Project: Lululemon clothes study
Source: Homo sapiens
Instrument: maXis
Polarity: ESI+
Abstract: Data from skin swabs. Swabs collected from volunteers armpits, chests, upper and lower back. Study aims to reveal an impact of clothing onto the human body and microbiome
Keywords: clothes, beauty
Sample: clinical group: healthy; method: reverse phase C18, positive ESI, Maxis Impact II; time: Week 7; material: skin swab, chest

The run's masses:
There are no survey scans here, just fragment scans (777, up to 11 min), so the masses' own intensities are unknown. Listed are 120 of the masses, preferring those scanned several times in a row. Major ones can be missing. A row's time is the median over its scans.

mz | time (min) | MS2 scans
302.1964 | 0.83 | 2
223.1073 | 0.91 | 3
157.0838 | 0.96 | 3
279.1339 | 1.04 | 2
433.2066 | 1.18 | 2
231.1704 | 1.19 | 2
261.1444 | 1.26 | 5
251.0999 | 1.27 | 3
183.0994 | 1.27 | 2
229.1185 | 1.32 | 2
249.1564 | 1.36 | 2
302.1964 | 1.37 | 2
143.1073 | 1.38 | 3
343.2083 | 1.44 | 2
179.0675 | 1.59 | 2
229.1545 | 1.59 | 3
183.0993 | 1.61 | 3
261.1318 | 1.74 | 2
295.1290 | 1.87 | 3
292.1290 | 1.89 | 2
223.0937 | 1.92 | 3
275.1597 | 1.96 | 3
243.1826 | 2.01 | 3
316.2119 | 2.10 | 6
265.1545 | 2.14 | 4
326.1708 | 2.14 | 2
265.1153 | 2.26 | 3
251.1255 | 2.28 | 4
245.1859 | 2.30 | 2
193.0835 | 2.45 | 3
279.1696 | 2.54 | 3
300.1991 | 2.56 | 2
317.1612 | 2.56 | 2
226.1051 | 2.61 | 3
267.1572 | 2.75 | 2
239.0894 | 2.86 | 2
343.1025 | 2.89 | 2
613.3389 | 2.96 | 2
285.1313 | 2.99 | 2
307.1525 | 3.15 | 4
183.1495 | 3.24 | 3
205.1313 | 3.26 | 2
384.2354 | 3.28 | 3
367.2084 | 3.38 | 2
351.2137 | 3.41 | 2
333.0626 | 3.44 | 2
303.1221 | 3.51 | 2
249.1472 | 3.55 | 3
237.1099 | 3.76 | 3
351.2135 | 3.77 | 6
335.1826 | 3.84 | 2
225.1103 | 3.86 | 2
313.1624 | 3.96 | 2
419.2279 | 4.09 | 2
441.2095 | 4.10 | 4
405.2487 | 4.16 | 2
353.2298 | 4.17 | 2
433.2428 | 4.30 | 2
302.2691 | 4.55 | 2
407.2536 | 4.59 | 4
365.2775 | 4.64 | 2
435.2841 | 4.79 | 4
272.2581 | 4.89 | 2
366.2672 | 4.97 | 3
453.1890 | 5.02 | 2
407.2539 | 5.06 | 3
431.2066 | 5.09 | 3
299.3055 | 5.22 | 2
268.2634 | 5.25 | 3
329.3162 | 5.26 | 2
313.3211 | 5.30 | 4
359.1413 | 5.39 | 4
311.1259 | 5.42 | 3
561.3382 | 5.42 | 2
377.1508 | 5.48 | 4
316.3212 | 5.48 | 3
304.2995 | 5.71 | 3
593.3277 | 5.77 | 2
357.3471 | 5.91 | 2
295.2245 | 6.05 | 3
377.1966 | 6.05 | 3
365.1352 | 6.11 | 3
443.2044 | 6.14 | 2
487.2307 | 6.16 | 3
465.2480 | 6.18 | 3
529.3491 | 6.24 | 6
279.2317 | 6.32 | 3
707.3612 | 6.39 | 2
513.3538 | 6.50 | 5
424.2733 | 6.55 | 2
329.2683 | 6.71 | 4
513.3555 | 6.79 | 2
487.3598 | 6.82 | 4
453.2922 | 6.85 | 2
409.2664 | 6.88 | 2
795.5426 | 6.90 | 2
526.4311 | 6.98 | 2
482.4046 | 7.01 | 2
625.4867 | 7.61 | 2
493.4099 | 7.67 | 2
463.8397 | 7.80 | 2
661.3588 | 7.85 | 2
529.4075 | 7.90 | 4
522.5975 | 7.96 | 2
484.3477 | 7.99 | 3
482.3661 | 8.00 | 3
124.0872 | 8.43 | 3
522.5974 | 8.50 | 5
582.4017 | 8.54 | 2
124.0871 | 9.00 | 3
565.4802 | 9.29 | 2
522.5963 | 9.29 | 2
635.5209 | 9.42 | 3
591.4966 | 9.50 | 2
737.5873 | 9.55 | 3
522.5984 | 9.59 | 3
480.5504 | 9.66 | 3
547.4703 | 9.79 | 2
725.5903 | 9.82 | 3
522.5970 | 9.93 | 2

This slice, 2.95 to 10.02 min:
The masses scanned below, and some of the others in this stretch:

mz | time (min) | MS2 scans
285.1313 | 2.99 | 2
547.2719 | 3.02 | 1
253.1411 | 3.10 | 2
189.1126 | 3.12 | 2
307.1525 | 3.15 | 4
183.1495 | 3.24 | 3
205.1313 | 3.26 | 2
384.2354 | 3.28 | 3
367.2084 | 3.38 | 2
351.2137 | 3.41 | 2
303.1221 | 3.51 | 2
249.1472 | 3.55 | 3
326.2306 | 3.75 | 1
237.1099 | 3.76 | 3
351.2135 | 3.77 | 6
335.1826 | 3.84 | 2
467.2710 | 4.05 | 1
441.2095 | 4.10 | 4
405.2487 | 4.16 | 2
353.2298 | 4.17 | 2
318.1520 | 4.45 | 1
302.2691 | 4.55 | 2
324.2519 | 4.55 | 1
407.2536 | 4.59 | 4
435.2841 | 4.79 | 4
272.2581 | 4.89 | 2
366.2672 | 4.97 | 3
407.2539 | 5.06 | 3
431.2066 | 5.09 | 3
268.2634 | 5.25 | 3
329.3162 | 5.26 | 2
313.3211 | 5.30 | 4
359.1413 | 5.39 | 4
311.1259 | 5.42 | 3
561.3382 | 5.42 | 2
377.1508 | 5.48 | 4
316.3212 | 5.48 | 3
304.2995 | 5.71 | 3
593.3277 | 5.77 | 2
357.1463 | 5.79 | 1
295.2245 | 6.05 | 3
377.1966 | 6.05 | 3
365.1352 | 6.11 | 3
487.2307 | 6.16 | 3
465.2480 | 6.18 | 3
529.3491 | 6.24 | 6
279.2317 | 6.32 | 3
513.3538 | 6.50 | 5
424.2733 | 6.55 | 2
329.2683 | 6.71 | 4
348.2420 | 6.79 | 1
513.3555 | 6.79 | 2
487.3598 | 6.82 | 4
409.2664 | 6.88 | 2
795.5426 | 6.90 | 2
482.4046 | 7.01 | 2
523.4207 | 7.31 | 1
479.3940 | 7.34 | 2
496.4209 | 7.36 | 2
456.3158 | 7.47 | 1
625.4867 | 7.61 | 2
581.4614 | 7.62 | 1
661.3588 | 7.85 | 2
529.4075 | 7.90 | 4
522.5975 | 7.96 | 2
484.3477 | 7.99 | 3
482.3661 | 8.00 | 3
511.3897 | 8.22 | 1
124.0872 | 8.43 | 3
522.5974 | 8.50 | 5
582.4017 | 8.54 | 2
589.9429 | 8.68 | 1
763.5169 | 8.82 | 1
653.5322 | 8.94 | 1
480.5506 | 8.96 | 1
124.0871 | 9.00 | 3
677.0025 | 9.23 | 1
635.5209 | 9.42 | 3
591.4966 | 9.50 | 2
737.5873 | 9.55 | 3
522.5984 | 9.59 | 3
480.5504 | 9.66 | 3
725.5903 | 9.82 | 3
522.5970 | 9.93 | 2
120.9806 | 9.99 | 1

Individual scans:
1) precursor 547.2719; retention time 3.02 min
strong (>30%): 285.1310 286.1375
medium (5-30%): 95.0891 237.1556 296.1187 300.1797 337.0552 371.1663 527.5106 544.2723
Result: Ion C24H44NaO12+, likely [2M+Na]+ of C12H22O6; structure open. Class: Hydroxy acids and derivatives. Another ion of the same compound would help confirm this.
Assigned peaks: 371.1663 = C16H28NaO8+

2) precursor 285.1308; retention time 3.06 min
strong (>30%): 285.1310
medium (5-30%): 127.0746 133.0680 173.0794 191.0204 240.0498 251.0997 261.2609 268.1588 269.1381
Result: Elutes with scan 1, and together they fit one molecule, C12H22O6, as [2M+Na]+ there and [M+Na]+ here. The ion is then C12H22NaO6+.

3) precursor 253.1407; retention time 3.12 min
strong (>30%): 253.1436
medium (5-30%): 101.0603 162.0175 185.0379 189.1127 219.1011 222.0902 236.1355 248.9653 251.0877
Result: Best ion formula, uncertain: C12H22NaO4+. A better scan would help confirm this. Some main peaks are unassigned, so the spectrum may be mixed.

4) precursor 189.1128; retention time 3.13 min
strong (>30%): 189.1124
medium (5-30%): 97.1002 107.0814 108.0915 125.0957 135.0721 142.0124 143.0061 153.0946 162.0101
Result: Ion C9H17O4+, likely [M+H]+ of C9H16O4; structure open.

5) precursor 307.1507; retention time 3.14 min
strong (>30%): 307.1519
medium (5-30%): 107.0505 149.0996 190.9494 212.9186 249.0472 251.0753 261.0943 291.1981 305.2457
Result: Best ion formula, uncertain: C17H23O5+. A better scan would help confirm this.

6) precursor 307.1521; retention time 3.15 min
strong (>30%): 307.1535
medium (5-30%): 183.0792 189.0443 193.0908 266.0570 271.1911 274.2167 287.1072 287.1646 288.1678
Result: Best ion formula, uncertain: C17H23O5+. A better scan would help confirm this. Some main peaks are unassigned, so the spectrum may be mixed.

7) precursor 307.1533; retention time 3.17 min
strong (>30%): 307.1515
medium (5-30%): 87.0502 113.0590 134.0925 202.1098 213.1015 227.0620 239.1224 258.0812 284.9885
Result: Best ion formula, uncertain: C17H23O5+. A better scan would help confirm this.

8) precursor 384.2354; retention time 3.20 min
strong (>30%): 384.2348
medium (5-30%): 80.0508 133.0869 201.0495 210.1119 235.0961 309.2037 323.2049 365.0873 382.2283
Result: Ion C18H35NNaO6+, likely [M+Na]+ of C18H35NO6; structure open. Another ion of the same compound would help confirm this.
Assigned peaks: 80.0508 = C5H6N+; 133.0869 = C6H13O3+; 309.2037 = C16H30NaO4+

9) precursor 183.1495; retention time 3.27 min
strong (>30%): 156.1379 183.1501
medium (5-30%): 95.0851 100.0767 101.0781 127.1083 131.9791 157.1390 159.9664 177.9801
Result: Ion C10H19N2O+, likely [M+H]+ of C10H18N2O; structure open. A better scan would help confirm this.
Assigned peaks: 95.0851 = C7H11+; 100.0767 = C5H10NO+; 156.1379 = C9H18NO+; 183.1501 = C10H19N2O+ (precursor)

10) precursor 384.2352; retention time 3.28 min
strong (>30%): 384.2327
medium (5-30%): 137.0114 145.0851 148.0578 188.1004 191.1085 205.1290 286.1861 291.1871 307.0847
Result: Composition C18H35NNaO6+; not identified further. Another ion of the same compound would help confirm this.

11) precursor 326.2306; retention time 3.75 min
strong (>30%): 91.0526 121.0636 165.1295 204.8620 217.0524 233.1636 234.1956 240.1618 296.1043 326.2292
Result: Best ion formula, uncertain: C18H32NO4+. A better scan would help confirm this.

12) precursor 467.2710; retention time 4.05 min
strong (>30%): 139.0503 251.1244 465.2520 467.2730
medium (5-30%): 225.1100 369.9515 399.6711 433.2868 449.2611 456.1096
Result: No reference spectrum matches. No confident formula. Losses from the precursor: H2O to 449.2611, H2S to 433.2868.

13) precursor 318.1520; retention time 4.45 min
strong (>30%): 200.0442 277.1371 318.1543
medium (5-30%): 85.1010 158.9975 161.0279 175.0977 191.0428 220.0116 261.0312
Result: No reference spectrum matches. No confident formula. By mass alone: 85.1010 C6H13+.

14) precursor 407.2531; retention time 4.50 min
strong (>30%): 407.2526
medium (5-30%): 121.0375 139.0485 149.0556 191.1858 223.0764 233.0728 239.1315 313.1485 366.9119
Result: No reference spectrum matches. No confident formula.

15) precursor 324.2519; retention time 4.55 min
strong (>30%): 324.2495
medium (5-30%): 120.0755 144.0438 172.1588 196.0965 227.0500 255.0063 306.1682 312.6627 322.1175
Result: Best ion formula, uncertain: C17H35NNaO3+. Another ion of the same compound would help confirm this. Some main peaks are unassigned, so the spectrum may be mixed.

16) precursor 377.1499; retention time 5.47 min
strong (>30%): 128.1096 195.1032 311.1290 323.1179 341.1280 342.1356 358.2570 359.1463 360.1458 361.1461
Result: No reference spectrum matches. No confident formula. Losses from the precursor: 2 H2O to 341.1280, 3 H2O to 323.1179.

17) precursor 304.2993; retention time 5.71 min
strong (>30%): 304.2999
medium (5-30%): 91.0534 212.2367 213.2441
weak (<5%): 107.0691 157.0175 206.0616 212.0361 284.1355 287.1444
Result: Composition C21H38N+; not identified further. Class: Benzene and substituted derivatives.
Assigned peaks: 91.0534 = C7H7+; 212.2367 = C14H30N+; 304.2999 = C21H38N+ (precursor)

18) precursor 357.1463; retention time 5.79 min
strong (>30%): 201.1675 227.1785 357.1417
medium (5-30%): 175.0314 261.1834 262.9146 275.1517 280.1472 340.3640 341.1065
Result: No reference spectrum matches. No confident formula.

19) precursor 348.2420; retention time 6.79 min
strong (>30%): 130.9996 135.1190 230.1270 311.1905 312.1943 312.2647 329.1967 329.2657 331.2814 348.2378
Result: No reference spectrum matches. No confident formula. Losses from the precursor: HCl to 312.2647.

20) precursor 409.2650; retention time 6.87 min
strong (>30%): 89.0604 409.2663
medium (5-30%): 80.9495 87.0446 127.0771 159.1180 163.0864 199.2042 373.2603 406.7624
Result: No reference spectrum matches. No confident formula. By mass alone: 127.0771 C7H11O2+, 89.0604 C4H9O2+, 87.0446 C4H7O2+.

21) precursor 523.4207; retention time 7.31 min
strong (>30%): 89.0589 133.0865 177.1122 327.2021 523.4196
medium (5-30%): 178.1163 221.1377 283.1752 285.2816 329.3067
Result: Ion C28H59O8+, likely [M+H]+ of C28H58O8; structure open. Class: Organooxygen compounds.
Assigned peaks: 283.1752 = C12H27O7+; 285.2816 = C18H37O2+; 327.2021 = C14H31O8+; 329.3067 = C20H41O3+; 523.4196 = C28H59O8+ (precursor)
Possible structures for C28H58O8 [M+H]+ (probability): CCCCCCCCCCCCCCOCCOCCOCCOCCOCCOCCOCCO: 0.45; none of these: 0.55

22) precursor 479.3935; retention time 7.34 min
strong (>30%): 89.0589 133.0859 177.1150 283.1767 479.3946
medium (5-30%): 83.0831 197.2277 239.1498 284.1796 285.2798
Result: Ion C26H55O7+, likely [M+H]+ of C26H54O7; structure open. Class: Organooxygen compounds.
Assigned peaks: 197.2277 = C14H29+; 239.1498 = C10H23O6+; 283.1767 = C12H27O7+; 285.2798 = C18H37O2+; 479.3946 = C26H55O7+ (precursor)
Possible structures for C26H54O7 [M+H]+ (probability): 3,6,9,12,15,18-Hexaoxadotriacontan-1-ol, CCCCCCCCCCCCCCOCCOCCOCCOCCOCCOCCO: 0.47; none of these: 0.53

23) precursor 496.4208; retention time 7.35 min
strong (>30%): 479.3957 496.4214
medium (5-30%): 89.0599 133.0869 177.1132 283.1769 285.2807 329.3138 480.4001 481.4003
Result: Elutes with scan 22, and together they fit one molecule, C26H54O7, as [M+H]+ there and [M+NH4]+ here. Tentatively 3,6,9,12,15,18-Hexaoxadotriacontan-1-ol, CCCCCCCCCCCCCCOCCOCCOCCOCCOCCOCCO or a related isomer (C26H54O7, [M+NH4]+). Class: Organooxygen compounds.
Assigned peaks: 283.1769 = C12H27O7+; 479.3957 = C26H55O7+; 496.4214 = C26H58NO7+ (precursor)

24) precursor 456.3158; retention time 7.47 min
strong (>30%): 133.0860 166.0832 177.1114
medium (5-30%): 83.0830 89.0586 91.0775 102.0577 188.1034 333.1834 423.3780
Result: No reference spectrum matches. No confident formula. By mass alone: 89.0586 C4H9O2+.

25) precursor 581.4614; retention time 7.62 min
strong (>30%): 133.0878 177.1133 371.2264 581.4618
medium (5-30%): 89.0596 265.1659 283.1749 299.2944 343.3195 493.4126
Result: Ion C31H65O9+, likely [M+H]+ of C31H64O9; structure open. Class: Organooxygen compounds.
Assigned peaks: 265.1659 = C12H25O6+; 283.1749 = C12H27O7+; 299.2944 = C19H39O2+; 343.3195 = C21H43O3+; 371.2264 = C16H35O9+; 493.4126 = C27H57O7+; 581.4618 = C31H65O9+ (precursor)
Possible structures for C31H64O9 [M+H]+ (probability): CCCCCCCCCCCCCCCOCCOCCOCCOCCOCCOCCOCCOCCO: 0.28; none of these: 0.72

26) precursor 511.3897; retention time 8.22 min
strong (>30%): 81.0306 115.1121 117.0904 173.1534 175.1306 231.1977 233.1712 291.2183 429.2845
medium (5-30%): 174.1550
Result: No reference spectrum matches. No confident formula.

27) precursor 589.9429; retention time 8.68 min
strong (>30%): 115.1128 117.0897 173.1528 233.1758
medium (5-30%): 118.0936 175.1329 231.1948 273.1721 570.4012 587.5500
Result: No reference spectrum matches. No confident formula.

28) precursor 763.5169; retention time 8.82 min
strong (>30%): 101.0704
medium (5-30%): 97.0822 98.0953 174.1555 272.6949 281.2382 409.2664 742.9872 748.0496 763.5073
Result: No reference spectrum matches. No confident formula. By mass alone: 101.0704 C4H9N2O+, 98.0953 C6H12N+.

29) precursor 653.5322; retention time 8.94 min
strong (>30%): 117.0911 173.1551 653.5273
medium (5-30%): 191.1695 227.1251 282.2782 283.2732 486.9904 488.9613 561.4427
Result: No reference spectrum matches. No confident formula.

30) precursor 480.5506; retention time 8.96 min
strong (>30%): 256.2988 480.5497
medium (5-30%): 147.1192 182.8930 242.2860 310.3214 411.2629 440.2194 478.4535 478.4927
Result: Best ion formula, uncertain: C33H70N+.

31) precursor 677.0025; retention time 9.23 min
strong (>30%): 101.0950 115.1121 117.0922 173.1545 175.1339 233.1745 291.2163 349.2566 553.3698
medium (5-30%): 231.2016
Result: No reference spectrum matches. No confident formula.

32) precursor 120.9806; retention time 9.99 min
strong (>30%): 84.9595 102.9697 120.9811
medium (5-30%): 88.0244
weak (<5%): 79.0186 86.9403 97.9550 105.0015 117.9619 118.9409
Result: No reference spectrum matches. No confident formula. Losses from the precursor: H2O to 102.9697, 2 H2O to 84.9595.

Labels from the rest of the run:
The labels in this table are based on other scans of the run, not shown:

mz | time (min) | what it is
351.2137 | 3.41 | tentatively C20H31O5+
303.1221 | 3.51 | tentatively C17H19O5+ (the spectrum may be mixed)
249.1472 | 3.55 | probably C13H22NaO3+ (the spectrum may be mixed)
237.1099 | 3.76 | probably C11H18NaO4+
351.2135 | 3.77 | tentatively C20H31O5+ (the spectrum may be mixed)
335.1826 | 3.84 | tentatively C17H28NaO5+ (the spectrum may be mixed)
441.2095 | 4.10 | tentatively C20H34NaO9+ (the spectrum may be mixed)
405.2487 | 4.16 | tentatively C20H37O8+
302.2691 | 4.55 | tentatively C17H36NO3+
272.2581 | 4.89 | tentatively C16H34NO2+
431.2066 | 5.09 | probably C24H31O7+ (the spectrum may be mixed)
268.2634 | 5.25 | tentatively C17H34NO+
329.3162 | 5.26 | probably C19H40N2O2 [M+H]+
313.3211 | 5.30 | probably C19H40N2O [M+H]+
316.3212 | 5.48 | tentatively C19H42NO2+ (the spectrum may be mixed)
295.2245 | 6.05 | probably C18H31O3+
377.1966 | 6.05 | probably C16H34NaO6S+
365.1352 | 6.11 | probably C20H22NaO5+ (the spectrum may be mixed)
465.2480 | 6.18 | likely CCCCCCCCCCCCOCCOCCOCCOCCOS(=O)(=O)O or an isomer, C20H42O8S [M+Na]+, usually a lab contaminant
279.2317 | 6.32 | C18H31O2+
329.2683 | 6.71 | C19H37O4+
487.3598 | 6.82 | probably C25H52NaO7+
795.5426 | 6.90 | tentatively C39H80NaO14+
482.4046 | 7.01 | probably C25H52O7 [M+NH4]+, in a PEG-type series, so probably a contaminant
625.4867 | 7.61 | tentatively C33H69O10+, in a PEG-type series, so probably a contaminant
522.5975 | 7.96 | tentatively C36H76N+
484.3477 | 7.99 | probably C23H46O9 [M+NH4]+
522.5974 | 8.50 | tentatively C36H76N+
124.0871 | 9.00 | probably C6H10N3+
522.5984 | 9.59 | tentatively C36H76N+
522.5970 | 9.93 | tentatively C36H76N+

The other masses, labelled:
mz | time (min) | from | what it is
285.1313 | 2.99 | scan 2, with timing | probably [M+Na]+ of the molecule that gives 547.2719 (C12H22O6)
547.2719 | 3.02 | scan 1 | probably C12H22O6 [2M+Na]+
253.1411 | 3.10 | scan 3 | tentatively C12H22NaO4+ (the spectrum may be mixed)
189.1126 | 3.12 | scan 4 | probably C9H16O4 [M+H]+
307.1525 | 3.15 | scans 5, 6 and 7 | tentatively C17H23O5+
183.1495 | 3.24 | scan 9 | probably C10H18N2O [M+H]+
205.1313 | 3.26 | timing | probably [M+Na]+ of the molecule that gives 183.1495 (C10H18N2O)
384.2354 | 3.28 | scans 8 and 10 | probably C18H35NO6 [M+Na]+
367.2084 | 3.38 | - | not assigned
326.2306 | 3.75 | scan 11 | tentatively C18H32NO4+
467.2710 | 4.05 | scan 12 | not assigned
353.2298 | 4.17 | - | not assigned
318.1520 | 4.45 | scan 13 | not assigned
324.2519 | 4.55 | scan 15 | tentatively C17H35NNaO3+ (the spectrum may be mixed)
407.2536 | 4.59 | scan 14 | not assigned
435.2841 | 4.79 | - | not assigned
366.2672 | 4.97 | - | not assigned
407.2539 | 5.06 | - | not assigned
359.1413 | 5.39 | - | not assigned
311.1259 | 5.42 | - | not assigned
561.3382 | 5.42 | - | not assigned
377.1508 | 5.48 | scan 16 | not assigned
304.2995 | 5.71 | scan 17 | C21H38N+
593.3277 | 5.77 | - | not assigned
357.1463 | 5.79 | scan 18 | not assigned
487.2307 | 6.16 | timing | probably [M+2Na-H]+ of the molecule that gives 465.2480 (likely CCCCCCCCCCCCOCCOCCOCCOCCOS(=O)(=O)O or an isomer), usually a lab contaminant
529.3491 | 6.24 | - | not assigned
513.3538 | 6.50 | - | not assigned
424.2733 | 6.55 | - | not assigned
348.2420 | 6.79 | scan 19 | not assigned
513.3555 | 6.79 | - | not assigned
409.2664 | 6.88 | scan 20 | not assigned
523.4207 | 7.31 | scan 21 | probably C28H58O8 [M+H]+
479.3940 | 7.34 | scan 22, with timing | probably [M+H]+ of the molecule that gives 496.4209 (tentatively 3,6,9,12,15,18-Hexaoxadotriacontan-1-ol or an isomer), usually a lab contaminant
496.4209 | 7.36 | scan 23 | tentatively 3,6,9,12,15,18-Hexaoxadotriacontan-1-ol or an isomer, C26H54O7 [M+NH4]+, usually a lab contaminant
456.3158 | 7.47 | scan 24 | not assigned
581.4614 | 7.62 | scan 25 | probably C31H64O9 [M+H]+, in a PEG-type series, so probably a contaminant
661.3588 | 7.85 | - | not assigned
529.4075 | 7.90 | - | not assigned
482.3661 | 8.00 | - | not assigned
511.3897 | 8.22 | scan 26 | not assigned
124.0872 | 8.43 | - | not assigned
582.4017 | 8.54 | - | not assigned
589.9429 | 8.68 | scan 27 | not assigned
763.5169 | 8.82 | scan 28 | not assigned
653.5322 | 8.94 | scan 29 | not assigned
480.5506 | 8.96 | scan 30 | tentatively C33H70N+
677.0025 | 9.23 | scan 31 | not assigned
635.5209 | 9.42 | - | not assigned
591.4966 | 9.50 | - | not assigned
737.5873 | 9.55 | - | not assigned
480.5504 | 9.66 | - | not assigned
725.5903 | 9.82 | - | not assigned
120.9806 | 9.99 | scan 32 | not assigned

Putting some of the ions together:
- At 3.02 min, 2 masses probably come from one molecule, C12H22O6: 547.2719 [2M+Na]+ and 285.1313 [M+Na]+.
- At 3.24 min, 2 masses probably come from one molecule, C10H18N2O: 183.1495 [M+H]+ and 205.1313 [M+Na]+.
- At 6.18 min, 2 masses probably come from one molecule, likely CCCCCCCCCCCCOCCOCCOCCOCCOS(=O)(=O)O or an isomer (C20H42O8S), usually a lab contaminant: 465.2480 [M+Na]+ and 487.2307 [M+2Na-H]+.
- At 7.36 min, 2 masses probably come from one molecule, tentatively 3,6,9,12,15,18-Hexaoxadotriacontan-1-ol or an isomer (C26H54O7), usually a lab contaminant: 496.4209 [M+NH4]+ and 479.3940 [M+H]+.